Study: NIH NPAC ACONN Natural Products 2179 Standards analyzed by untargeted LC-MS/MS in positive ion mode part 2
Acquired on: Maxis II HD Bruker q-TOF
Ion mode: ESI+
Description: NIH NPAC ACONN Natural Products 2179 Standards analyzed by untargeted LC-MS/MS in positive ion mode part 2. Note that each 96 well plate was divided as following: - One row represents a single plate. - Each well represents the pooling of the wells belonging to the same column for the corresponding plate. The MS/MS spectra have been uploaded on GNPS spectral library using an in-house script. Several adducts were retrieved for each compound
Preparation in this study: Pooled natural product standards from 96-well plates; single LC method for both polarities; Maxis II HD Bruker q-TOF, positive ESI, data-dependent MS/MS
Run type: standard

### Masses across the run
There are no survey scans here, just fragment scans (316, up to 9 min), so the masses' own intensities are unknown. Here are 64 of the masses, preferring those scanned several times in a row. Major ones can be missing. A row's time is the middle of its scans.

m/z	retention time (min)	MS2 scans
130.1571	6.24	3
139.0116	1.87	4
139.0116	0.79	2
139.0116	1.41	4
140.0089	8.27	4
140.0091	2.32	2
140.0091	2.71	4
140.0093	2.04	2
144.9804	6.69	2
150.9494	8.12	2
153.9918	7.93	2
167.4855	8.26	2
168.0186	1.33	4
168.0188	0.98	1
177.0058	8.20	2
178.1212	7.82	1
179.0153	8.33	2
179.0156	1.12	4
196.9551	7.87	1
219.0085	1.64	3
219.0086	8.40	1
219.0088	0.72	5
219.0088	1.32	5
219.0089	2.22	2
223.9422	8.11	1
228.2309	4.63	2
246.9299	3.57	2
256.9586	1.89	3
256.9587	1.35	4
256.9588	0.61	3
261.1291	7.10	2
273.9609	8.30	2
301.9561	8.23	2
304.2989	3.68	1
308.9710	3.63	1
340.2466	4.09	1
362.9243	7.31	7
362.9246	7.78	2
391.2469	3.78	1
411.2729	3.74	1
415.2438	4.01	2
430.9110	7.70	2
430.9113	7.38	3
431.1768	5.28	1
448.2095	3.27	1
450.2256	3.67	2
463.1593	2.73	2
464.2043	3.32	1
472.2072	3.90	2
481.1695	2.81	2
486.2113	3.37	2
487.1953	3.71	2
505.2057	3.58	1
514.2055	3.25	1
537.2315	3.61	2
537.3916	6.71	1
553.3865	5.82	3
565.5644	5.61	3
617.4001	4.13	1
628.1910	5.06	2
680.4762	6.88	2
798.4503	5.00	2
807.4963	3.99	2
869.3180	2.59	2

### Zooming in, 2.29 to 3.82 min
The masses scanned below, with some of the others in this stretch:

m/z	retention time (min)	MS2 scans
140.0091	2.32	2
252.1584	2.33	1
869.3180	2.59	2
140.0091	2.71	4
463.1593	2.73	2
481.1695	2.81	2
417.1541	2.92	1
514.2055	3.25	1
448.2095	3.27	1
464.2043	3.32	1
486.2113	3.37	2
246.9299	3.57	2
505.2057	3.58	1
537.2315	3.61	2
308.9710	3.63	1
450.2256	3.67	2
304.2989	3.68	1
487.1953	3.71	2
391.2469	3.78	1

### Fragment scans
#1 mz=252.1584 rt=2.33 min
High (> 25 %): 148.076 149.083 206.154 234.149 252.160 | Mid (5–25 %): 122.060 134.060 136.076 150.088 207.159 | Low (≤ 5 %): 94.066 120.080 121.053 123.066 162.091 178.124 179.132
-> Likely formula C14H21NO3 ([M+H]+, ion C14H22NO3+).

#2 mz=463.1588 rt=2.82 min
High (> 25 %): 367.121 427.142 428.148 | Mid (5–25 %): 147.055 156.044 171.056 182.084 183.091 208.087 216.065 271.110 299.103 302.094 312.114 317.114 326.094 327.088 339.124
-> Likely formula C24H22N4O6 ([M+H]+, ion C24H23N4O6+). Likely class: Carboxylic acids and derivatives.

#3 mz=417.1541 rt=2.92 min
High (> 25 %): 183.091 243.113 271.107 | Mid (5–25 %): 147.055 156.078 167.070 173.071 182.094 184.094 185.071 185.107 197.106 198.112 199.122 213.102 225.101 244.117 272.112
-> The ion is C23H21N4O4+. Likely class: Diazanaphthalenes.

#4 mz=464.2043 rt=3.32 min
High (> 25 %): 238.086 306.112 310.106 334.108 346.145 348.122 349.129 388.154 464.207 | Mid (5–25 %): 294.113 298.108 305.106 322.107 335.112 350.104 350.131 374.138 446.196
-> The ion is C27H30NO6+.

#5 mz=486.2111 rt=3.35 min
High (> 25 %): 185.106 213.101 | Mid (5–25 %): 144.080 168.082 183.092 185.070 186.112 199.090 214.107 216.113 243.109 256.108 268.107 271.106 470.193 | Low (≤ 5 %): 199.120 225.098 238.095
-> The ion is C27H28N5O4+.
Possible structures for C27H27N5O4 [M+H]+ (probability): Scequinadoline F, CC(C)=C1NC(=O)C(CC2(O)c3ccccc3N3C(=O)C(C)(C)NC32)n2c1nc1ccccc1c2=O 0.14; other 0.86

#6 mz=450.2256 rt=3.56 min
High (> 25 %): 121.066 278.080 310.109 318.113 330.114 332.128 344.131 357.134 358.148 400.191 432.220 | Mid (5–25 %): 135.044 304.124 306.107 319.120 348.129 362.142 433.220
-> Likely formula C27H31NO5 ([M+H]+, ion C27H32NO5+). Likely class: Quinolines and derivatives.
Possible structures for C27H31NO5 [M+H]+ (probability): Yaequinolone J1, COc1ccc(C2(O)c3c(ccc4c3OC(C)(CCC=C(C)C)C=C4)NC(=O)C2OC)cc1 0.17; Pesimquinolone D, C=C(C)C1CCC(C)=CC1c1ccc2c(c1O)C(O)(c1ccc(OC)cc1)C(OC)C(=O)N2 0.05; other 0.78

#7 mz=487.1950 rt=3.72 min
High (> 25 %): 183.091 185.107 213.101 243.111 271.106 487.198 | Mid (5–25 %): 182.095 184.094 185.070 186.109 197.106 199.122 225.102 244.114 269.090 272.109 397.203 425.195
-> Likely formula C27H26N4O5 ([M+H]+, ion C27H27N4O5+).
Possible structures for C27H26N4O5 [M+H]+ (probability): CC(C)C(=O)c1nc2ccccc2c(=O)n1C1CC2(OC1=O)c1ccccc1N1C(=O)C(C)(C)NC12 (in silico) 0.09; Neosartoryadin A, CC1(C)NC2N(C1=O)c1ccccc1C21CC2n3c(nc4ccccc4c3=O)C(=O)C(C)(C)C2(O)O1 0.04; other 0.87

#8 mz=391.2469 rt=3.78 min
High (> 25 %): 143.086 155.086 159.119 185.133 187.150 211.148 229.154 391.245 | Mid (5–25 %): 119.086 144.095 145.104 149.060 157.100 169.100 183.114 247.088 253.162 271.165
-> The ion is C23H35O5+.

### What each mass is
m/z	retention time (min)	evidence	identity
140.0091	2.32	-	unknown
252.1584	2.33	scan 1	probably C14H21NO3 [M+H]+
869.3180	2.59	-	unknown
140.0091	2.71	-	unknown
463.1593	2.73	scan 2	probably C24H22N4O6 [M+H]+
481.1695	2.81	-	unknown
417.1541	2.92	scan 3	C23H21N4O4+
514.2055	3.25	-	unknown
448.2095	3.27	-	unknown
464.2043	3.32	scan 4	C27H30NO6+
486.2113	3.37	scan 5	C27H28N5O4+
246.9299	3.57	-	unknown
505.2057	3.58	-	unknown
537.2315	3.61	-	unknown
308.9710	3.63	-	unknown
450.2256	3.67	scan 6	probably C27H31NO5 [M+H]+
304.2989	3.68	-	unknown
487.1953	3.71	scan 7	probably C27H26N4O5 [M+H]+
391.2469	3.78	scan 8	C23H35O5+